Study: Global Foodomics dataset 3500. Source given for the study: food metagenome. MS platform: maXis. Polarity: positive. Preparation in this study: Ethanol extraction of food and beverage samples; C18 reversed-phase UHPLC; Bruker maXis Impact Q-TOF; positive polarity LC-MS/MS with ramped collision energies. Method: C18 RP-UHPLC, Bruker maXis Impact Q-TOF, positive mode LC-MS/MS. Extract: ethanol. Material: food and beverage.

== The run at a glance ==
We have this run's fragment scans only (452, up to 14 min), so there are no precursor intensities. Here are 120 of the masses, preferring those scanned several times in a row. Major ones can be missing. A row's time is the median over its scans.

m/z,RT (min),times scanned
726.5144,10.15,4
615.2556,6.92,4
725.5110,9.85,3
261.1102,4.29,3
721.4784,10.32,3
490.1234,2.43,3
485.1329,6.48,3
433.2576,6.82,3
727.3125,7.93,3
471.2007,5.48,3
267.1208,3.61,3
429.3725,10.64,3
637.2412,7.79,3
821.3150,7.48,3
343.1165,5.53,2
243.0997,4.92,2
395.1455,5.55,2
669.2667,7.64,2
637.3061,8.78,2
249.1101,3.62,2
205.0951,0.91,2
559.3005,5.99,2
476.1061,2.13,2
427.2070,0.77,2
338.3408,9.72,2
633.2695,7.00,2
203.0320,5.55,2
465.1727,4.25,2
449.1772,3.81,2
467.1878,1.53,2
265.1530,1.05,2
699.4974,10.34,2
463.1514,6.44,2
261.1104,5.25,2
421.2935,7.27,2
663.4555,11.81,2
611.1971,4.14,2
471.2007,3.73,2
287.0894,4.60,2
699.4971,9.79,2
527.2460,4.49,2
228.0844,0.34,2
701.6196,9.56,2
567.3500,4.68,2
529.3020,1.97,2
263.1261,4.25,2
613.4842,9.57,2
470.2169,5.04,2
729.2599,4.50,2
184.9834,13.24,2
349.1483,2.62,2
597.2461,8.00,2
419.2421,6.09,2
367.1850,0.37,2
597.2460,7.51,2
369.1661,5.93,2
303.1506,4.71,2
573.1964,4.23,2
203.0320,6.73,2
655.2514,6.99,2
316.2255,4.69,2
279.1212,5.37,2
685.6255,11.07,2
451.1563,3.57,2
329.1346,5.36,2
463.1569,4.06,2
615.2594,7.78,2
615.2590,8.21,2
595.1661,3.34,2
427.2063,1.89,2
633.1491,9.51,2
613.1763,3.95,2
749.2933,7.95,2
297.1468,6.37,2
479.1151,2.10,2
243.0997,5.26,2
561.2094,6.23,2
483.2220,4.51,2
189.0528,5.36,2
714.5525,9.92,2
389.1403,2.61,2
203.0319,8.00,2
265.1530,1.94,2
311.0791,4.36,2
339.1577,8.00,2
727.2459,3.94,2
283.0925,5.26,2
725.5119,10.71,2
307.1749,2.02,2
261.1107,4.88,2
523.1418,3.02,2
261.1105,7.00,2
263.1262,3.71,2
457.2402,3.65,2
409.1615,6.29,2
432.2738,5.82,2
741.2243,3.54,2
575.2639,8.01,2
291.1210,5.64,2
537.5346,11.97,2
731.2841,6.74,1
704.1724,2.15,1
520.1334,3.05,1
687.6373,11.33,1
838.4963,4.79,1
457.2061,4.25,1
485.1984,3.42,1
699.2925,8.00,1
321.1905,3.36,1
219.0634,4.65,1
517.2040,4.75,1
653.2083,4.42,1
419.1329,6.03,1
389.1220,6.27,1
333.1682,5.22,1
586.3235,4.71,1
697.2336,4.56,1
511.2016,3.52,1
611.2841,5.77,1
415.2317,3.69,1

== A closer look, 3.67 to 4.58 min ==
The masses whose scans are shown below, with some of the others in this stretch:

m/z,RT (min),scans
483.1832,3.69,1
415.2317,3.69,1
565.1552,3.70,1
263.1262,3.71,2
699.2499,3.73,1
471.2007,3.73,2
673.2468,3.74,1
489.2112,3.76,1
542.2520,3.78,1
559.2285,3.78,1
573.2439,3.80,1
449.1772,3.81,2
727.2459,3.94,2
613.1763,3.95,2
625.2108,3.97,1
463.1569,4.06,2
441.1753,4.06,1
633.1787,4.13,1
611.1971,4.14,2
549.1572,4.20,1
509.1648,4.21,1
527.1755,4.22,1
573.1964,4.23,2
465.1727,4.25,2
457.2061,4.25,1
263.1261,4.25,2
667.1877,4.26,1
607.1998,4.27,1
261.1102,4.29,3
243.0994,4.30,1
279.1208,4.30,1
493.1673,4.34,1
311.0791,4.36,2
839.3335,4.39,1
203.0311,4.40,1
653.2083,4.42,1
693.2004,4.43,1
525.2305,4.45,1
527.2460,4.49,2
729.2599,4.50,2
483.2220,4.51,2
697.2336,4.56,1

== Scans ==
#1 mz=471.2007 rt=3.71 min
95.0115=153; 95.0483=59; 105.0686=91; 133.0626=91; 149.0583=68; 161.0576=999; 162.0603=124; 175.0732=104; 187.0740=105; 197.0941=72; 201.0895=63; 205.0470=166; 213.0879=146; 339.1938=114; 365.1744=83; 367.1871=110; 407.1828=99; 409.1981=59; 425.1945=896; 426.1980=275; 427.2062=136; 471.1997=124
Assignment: [M+H]+ of C26H30O8. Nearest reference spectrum Limonin, C1(=O)CC2OC(C)(C)C3CC(=O)C4(C)C(CCC5(C)C(c6ccoc6)OC(=O)C6OC654)C23CO1; the fit is partial, so an isomer is as likely.
Peak formulas, by exact mass: 471.1997 precursor; 427.2062 C25H31O6+ (CO2 lost); 425.1945 C25H29O6+ (CH2O2 lost); 409.1981 C25H29O5+ (CH2O3 lost); 407.1828 C25H27O5+ (CH2O2 + H2O lost); 367.1871 C23H27O4+; 365.1744 C23H25O4+; 339.1938 C22H27O3+; 213.0879 C14H13O2+; 205.0470 C11H9O4+; 201.0895 C13H13O2+; 197.0941 C14H13O+; 187.0740 C12H11O2+; 175.0732 C11H11O2+; 161.0576 C10H9O2+; 149.0583 C9H9O2+; 133.0626 C9H9O+; 105.0686 C8H9+; 95.0483 C6H7O+; 95.0115 C5H3O2+

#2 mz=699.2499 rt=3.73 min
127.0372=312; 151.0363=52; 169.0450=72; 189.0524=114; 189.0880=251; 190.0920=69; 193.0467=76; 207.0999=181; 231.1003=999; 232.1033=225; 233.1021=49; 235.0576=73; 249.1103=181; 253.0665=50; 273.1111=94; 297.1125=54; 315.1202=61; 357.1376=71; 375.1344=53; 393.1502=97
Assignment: Tentative composition C32H43O17+.
Peak formulas, by exact mass: 393.1502 C20H25O8+; 375.1344 C27H19O2+; 357.1376 C13H25O11+; 315.1202 C18H19O5+; 297.1125 C11H21O9+; 273.1111 C16H17O4+; 253.0665 C12H13O6+; 249.1103 C14H17O4+; 235.0576 C12H11O5+; 231.1003 C14H15O3+; 207.0999 C12H15O3+; 193.0467 C10H9O4+; 189.0880 C12H13O2+; 189.0524 C11H9O3+; 151.0363 C8H7O3+; 127.0372 C6H7O3+

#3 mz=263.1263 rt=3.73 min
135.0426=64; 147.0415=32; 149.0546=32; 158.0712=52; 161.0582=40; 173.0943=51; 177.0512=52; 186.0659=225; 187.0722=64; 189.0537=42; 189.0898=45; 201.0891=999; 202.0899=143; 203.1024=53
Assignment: Ion C15H19O4+, likely [M+H]+ of C15H18O4; structure open.
Peak formulas, by exact mass: 203.1024 C13H15O2+ (C2H4O2 lost); 201.0891 C13H13O2+ (C2H6O2 lost); 189.0898 C12H13O2+ (C3H6O2 lost); 189.0537 C11H9O3+ (C4H10O lost); 177.0512 C10H9O3+ (C5H10O lost); 173.0943 C12H13O+ (C3H6O3 lost); 135.0426 C8H7O2+

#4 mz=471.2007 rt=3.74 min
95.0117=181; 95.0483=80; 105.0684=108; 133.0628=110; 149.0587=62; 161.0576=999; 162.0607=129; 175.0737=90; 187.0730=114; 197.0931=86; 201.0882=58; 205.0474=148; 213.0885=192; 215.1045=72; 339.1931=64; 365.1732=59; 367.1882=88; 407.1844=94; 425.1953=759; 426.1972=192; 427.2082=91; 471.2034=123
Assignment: Level 3: C26H30O8 | [M+H]+ | Limonin or isomer | CC1(C)OC2CC(=O)OCC23C1CC(=O)C1(C)C3CCC2(C)C(c3ccoc3)OC(=O)C3OC321.
Peak formulas, by exact mass: 427.2082 C25H31O6+ (CO2 lost); 425.1953 C25H29O6+ (CH2O2 lost); 407.1844 C25H27O5+ (CH2O2 + H2O lost); 367.1882 C23H27O4+; 365.1732 C23H25O4+; 339.1931 C22H27O3+; 215.1045 C14H15O2+; 213.0885 C14H13O2+; 205.0474 C11H9O4+; 201.0882 C13H13O2+; 197.0931 C14H13O+; 187.0730 C12H11O2+; 175.0737 C11H11O2+; 161.0576 C10H9O2+; 149.0587 C9H9O2+; 133.0628 C9H9O+; 105.0684 C8H9+; 95.0483 C6H7O+; 95.0117 C5H3O2+

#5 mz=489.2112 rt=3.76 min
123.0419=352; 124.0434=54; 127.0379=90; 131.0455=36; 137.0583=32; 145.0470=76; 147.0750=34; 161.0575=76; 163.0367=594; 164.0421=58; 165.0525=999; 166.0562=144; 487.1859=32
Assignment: Tentative composition C26H33O9+. This ion alone may not settle the call.
Peak formulas, by exact mass: 165.0525 C9H9O3+; 163.0367 C9H7O3+; 161.0575 C10H9O2+; 145.0470 C6H9O4+; 127.0379 C6H7O3+; 123.0419 C7H7O2+

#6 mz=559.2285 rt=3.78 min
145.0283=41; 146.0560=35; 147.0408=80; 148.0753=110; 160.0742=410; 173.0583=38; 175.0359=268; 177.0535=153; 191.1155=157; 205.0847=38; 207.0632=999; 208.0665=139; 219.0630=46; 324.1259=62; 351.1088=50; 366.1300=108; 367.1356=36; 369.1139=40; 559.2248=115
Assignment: Ion C28H35N2O10+, likely [M+H]+ of C28H34N2O10; structure open.
Peak formulas, by exact mass: 559.2248 precursor; 369.1139 C17H21O9+; 366.1300 C21H20NO5+; 324.1259 C12H22NO9+; 219.0630 C12H11O4+; 207.0632 C11H11O4+; 191.1155 C11H15N2O+; 177.0535 C10H9O3+; 175.0359 C10H7O3+; 160.0742 C10H10NO+; 148.0753 C9H10NO+; 147.0408 C9H7O2+; 145.0283 C9H5O2+
Possible structures for C28H34N2O10 [M+H]+ (probability): 0.16 CNCCc1c[nH]c2ccc(OC3OC(COC(=O)C=Cc4cc(OC)c(O)c(OC)c4)C(O)C(O)C3O)cc12 (in silico); 0.84 none of these

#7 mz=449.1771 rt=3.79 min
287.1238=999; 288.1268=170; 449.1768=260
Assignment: Ion C21H30NaO9+, likely [M+Na]+ of C21H30O9; structure open.

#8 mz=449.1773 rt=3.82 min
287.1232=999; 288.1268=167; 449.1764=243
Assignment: Ion C21H30NaO9+, likely [M+Na]+ of C21H30O9; structure open.
Peak formulas, by exact mass: 449.1764 precursor; 287.1232 C15H20NaO4+

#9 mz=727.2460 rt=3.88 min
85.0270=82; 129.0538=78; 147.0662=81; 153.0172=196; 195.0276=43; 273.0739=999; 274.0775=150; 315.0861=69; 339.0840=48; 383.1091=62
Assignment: Composition C33H43O18+; not identified further.
Peak formulas, by exact mass: 383.1091 C21H19O7+; 339.0840 C19H15O6+; 273.0739 C15H13O5+; 195.0276 C9H7O5+; 153.0172 C7H5O4+; 129.0538 C6H9O3+; 85.0270 C4H5O2+

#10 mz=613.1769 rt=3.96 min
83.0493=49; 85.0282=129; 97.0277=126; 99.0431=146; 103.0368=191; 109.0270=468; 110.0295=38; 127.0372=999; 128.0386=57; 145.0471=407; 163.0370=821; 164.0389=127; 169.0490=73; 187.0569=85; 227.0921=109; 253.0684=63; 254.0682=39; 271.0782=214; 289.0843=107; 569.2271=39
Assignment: Composition C27H33O16+; not identified further.
Peak formulas, by exact mass: 289.0843 C19H13O3+; 271.0782 C12H15O7+; 253.0684 C12H13O6+; 187.0569 C8H11O5+; 169.0490 C8H9O4+; 163.0370 C9H7O3+; 145.0471 C6H9O4+; 127.0372 C6H7O3+; 109.0270 C6H5O2+; 103.0368 C4H7O3+; 99.0431 C5H7O2+; 97.0277 C5H5O2+; 85.0282 C4H5O2+; 83.0493 C5H7O+

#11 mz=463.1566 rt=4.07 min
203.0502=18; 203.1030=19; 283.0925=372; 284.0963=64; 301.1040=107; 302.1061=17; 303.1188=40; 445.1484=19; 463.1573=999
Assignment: Ion C21H28NaO10+, likely [M+Na]+ of C21H28O10; structure open.
Peak formulas, by exact mass: 463.1573 precursor; 283.0925 C15H16NaO4+; 203.0502 C6H12NaO6+
Possible structures for C21H28O10 [M+Na]+ (probability): 0.18 COc1ccc2ccc(=O)oc2c1CC(O)C(C)(C)OC1OC(CO)C(O)C(O)C1O; 0.82 none of these

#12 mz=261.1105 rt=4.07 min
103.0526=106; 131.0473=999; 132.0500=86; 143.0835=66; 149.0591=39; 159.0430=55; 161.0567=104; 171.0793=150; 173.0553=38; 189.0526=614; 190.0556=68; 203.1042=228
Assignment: Composition C15H17O4+; not identified further. Likely class: Coumarins and derivatives.
Peak formulas, by exact mass: 203.1042 C13H15O2+ (C2H2O2 lost); 189.0526 C11H9O3+ (C4H8O lost); 171.0793 C12H11O+ (C3H6O3 lost); 161.0567 C10H9O2+; 159.0430 C10H7O2+; 143.0835 C11H11+; 131.0473 C9H7O+; 103.0526 C8H7+

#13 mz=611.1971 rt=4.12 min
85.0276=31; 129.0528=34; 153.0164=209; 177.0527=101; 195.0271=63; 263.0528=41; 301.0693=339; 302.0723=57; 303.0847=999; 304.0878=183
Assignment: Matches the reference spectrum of Hesperidin. Formula C28H34O15, ion [M+H]+, structure COc1ccc(C2CC(=O)c3c(O)cc(OC4OC(COC5OC(C)C(O)C(O)C5O)C(O)C(O)C4O)cc3O2)cc1O. Could also be Neohesperidin (COc1ccc(C2CC(=O)c3c(O)cc(OC4OC(CO)C(O)C(O)C4OC4OC(C)C(O)C(O)C4O)cc3O2)cc1O).
Peak formulas, by exact mass: 303.0847 C16H15O6+; 301.0693 C16H13O6+; 263.0528 C13H11O6+; 195.0271 C9H7O5+; 177.0527 C10H9O3+; 153.0164 C7H5O4+; 129.0528 C6H9O3+; 85.0276 C4H5O2+

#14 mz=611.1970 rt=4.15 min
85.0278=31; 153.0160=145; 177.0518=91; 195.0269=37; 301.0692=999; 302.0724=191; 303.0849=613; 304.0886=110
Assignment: [M+H]+ of C28H34O15. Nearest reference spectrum Hesperidin, COc1ccc(C2CC(=O)c3c(O)cc(OC4OC(COC5OC(C)C(O)C(O)C5O)C(O)C(O)C4O)cc3O2)cc1O; the fit is partial, so an isomer is as likely. Could also be Neohesperidin (COc1ccc(C2CC(=O)c3c(O)cc(OC4OC(CO)C(O)C(O)C4OC4OC(C)C(O)C(O)C4O)cc3O2)cc1O).
Peak formulas, by exact mass: 303.0849 C16H15O6+; 301.0692 C16H13O6+; 195.0269 C9H7O5+; 177.0518 C10H9O3+; 153.0160 C7H5O4+; 85.0278 C4H5O2+

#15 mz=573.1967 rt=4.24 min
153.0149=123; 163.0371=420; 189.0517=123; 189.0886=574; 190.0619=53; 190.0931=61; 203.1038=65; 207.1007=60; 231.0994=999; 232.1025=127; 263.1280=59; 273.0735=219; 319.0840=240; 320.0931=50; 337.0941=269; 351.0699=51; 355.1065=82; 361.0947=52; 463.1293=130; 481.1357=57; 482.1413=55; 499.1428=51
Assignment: Composition C29H33O12+; not identified further.
Peak formulas, by exact mass: 463.1293 C26H23O8+; 351.0699 C16H15O9+; 319.0840 C9H19O12+; 273.0735 C15H13O5+; 231.0994 C14H15O3+; 207.1007 C12H15O3+; 203.1038 C13H15O2+; 189.0886 C12H13O2+; 189.0517 C11H9O3+; 163.0371 C9H7O3+; 153.0149 C7H5O4+

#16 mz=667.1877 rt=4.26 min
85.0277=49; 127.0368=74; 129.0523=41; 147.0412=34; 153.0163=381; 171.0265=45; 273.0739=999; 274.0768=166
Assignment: Likely 6''-O-Malonylnaringin, CC1OC(OC2C(Oc3cc(O)c4c(c3)OC(c3ccc(O)cc3)CC4=O)OC(COC(=O)CC(=O)O)C(O)C2O)C(O)C(O)C1O or a close isomer (C30H34O17, [M+H]+).
Peak formulas, by exact mass: 273.0739 C15H13O5+; 171.0265 C7H7O5+; 153.0163 C7H5O4+; 129.0523 C6H9O3+; 127.0368 C6H7O3+; 85.0277 C4H5O2+

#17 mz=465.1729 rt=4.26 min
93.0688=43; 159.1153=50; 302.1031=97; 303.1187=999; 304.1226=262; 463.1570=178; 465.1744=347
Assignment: Ion C21H30NaO10+, likely [M+Na]+ of C21H30O10; structure open.
Peak formulas, by exact mass: 159.1153 C12H15+; 93.0688 C7H9+

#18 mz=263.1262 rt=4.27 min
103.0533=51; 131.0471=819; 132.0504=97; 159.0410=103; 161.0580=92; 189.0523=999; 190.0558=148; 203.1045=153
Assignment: Ion C15H19O4+, likely [M+H]+ of C15H18O4; structure open.
Peak formulas, by exact mass: 203.1045 C13H15O2+ (C2H4O2 lost); 189.0523 C11H9O3+ (C4H10O lost); 161.0580 C10H9O2+; 159.0410 C10H7O2+; 131.0471 C9H7O+; 103.0533 C8H7+
Possible structures for C15H18O4 [M+H]+ (probability): 0.10 Osthol, COc1ccc2ccc(=O)oc2c1CCC(C)(C)O; 0.07 COc1ccc2ccc(=O)oc2c1CC(O)C(C)C (in silico); 0.83 none of these

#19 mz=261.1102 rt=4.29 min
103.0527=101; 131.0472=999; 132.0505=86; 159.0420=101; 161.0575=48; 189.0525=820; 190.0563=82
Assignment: Ion C15H17O4+, likely [M+H]+ of C15H16O4; structure open.
Peak formulas, by exact mass: 189.0525 C11H9O3+ (C4H8O lost); 161.0575 C10H9O2+; 159.0420 C10H7O2+; 131.0472 C9H7O+; 103.0527 C8H7+
Possible structures (probability): 0.13 Meranzin, COc1ccc2ccc(=O)oc2c1CC(O)C(C)(C)O as [M+H-H2O]+; 0.09 Isomeranzin, COc1ccc2ccc(=O)oc2c1CC(=O)C(C)C as [M+H]+; 0.08 Meranzin, COc1ccc2ccc(=O)oc2c1CC1OC1(C)C as [M+H]+; 0.70 none of these

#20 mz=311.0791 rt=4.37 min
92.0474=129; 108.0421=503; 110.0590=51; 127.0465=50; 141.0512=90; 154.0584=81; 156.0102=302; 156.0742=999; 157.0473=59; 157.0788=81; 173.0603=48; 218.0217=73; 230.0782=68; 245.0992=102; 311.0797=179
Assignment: [M+H]+ of C12H14N4O4S, probably Sulfadimethoxine, COc1cc(NS(=O)(=O)c2ccc(N)cc2)nc(OC)n1.
Peak formulas, by exact mass: 311.0797 precursor; 245.0992 C12H13N4O2+ (H2O2S lost); 218.0217 C6H8N3O4S+ (piece *S(=O)(=O)Nc1cc(OC)nc(OC)n1); 173.0603 C8H13O2S+; 156.0742 C6H10N3O2+ (piece *Nc1cc(OC)nc(OC)n1); 156.0102 C6H6NO2S+ (piece *S(=O)(=O)c1ccc(N)cc1); 154.0584 C6H8N3O2+ (piece *Nc1cc(OC)nc(OC)n1); 110.0590 C6H8NO+; 108.0421 C6H6NO+; 92.0474 C6H6N+ (piece *c1ccc(N)cc1)
Possible structures for C12H14N4O4S [M+H]+ (probability): 0.78 Sulfadimethoxine, COc1cc(NS(=O)(=O)c2ccc(N)cc2)nc(OC)n1; 0.09 sulphamoprine, COc1cc(OC)nc(NS(=O)(=O)c2ccc(N)cc2)n1; 0.05 Sulfadoxine, COc1ncnc(NS(=O)(=O)c2ccc(N)cc2)c1OC; 0.08 none of these

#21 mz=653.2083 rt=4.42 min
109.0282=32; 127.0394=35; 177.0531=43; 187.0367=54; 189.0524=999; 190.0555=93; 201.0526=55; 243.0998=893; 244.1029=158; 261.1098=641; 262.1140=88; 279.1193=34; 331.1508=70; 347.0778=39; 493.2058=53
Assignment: Ion C30H37O16+, likely [M+H]+ of C30H36O16; structure open.
Peak formulas, by exact mass: 493.2058 C25H33O10+; 331.1508 C19H23O5+; 261.1098 C15H17O4+; 243.0998 C15H15O3+; 201.0526 C12H9O3+; 189.0524 C11H9O3+; 187.0367 C11H7O3+; 177.0531 C10H9O3+

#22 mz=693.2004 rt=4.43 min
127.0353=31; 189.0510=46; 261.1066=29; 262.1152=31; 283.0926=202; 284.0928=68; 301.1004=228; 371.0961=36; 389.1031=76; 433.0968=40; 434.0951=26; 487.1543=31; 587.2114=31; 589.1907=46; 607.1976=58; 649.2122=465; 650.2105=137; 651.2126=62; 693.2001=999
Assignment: Ion C30H38NaO17+, likely [M+Na]+ of C30H38O17; structure open.

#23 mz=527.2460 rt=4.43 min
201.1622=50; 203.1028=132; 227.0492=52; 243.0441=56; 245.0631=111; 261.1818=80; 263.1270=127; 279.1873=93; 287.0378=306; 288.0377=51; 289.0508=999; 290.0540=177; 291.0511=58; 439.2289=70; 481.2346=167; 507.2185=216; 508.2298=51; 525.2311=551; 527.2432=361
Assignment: Ion C24H40NaO11+, likely [M+Na]+ of C24H40O11; structure open.
Peak formulas, by exact mass: 527.2432 precursor; 481.2346 C23H38NaO9+ (CH2O2 lost); 287.0378 C11H11O9+; 279.1873 C15H28NaO3+; 263.1270 C15H19O4+; 227.0492 C8H12NaO6+; 201.1622 C15H21+

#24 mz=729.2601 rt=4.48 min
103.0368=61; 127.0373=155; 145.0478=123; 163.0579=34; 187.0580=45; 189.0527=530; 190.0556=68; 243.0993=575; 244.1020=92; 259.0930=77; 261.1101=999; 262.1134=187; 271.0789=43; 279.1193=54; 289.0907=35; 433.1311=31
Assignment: Small ions: 103.0368 C4H7O3+. Tentative formulas, best first: C42H42NaO10+, score 0.28. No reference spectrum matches.

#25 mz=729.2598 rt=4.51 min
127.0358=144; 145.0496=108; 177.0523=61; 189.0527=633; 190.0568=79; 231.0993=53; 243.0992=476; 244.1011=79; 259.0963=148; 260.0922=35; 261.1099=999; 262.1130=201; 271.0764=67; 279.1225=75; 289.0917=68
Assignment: Tentative formulas, best first: C39H41N2O12+, score 0.26. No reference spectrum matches.

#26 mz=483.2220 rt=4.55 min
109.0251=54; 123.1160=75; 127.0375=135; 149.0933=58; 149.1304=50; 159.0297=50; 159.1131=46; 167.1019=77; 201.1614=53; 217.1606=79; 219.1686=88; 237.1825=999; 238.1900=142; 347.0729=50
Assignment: Tentative composition C24H35O10+.
Peak formulas, by exact mass: 237.1825 C15H25O2+; 201.1614 C15H21+; 159.1131 C12H15+; 149.1304 C11H17+; 149.0933 C10H13O+; 127.0375 C6H7O3+; 123.1160 C9H15+

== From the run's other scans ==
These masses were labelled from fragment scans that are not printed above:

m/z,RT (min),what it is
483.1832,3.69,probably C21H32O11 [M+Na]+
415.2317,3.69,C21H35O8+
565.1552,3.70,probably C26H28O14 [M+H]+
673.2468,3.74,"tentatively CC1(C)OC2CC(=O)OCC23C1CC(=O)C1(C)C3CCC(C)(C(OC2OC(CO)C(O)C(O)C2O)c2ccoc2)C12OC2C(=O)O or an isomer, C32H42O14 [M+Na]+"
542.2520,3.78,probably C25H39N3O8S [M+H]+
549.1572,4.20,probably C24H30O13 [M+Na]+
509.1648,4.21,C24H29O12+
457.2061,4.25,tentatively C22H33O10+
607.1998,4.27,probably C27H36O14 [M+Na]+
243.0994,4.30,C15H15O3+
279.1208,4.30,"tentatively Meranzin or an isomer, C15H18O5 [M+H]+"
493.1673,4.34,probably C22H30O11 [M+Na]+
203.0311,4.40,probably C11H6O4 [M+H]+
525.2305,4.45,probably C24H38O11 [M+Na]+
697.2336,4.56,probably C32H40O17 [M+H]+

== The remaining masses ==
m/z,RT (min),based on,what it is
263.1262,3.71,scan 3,probably C15H18O4 [M+H]+
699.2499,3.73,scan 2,tentatively C32H43O17+
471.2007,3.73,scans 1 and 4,"tentatively Limonin or an isomer, C26H30O8 [M+H]+"
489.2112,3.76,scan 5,tentatively C26H33O9+
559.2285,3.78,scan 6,probably C28H34N2O10 [M+H]+
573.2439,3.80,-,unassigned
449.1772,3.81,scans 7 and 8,probably C21H30O9 [M+Na]+
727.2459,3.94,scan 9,C33H43O18+
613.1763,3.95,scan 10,C27H33O16+
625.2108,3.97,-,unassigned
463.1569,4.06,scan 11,probably C21H28O10 [M+Na]+
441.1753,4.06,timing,probably [M+H]+ of the molecule that gives 463.1569 (C21H28O10)
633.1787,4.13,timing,probably [M+Na]+ of the molecule that gives 611.1971 (putatively Hesperidin or an isomer)
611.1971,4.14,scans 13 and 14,"putatively Hesperidin or an isomer, C28H34O15 [M+H]+"
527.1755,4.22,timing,probably [M+H]+ of the molecule that gives 549.1572 (C24H30O13)
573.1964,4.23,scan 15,C29H33O12+
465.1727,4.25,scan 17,probably C21H30O10 [M+Na]+
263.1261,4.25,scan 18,probably C15H18O4 [M+H]+
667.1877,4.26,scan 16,"likely 6''-O-Malonylnaringin or an isomer, C30H34O17 [M+H]+"
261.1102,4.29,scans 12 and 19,probably C15H16O4 [M+H]+
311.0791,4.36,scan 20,"likely Sulfadimethoxine, C12H14N4O4S [M+H]+, often an added standard"
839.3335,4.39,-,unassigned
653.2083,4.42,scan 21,probably C30H36O16 [M+H]+
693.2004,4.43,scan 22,probably C30H38O17 [M+Na]+
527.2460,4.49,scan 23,probably C24H40O11 [M+Na]+
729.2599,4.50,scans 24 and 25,unassigned
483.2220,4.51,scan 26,tentatively C24H35O10+

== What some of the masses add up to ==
- At 4.06 min, 2 masses probably come from one molecule, C21H28O10: 463.1569 [M+Na]+ and 441.1753 [M+H]+.
- At 4.14 min, 2 masses probably come from one molecule, putatively Hesperidin or an isomer (C28H34O15): 611.1971 [M+H]+ and 633.1787 [M+Na]+.
- At 4.20 min, 2 masses probably come from one molecule, C24H30O13: 549.1572 [M+Na]+ and 527.1755 [M+H]+.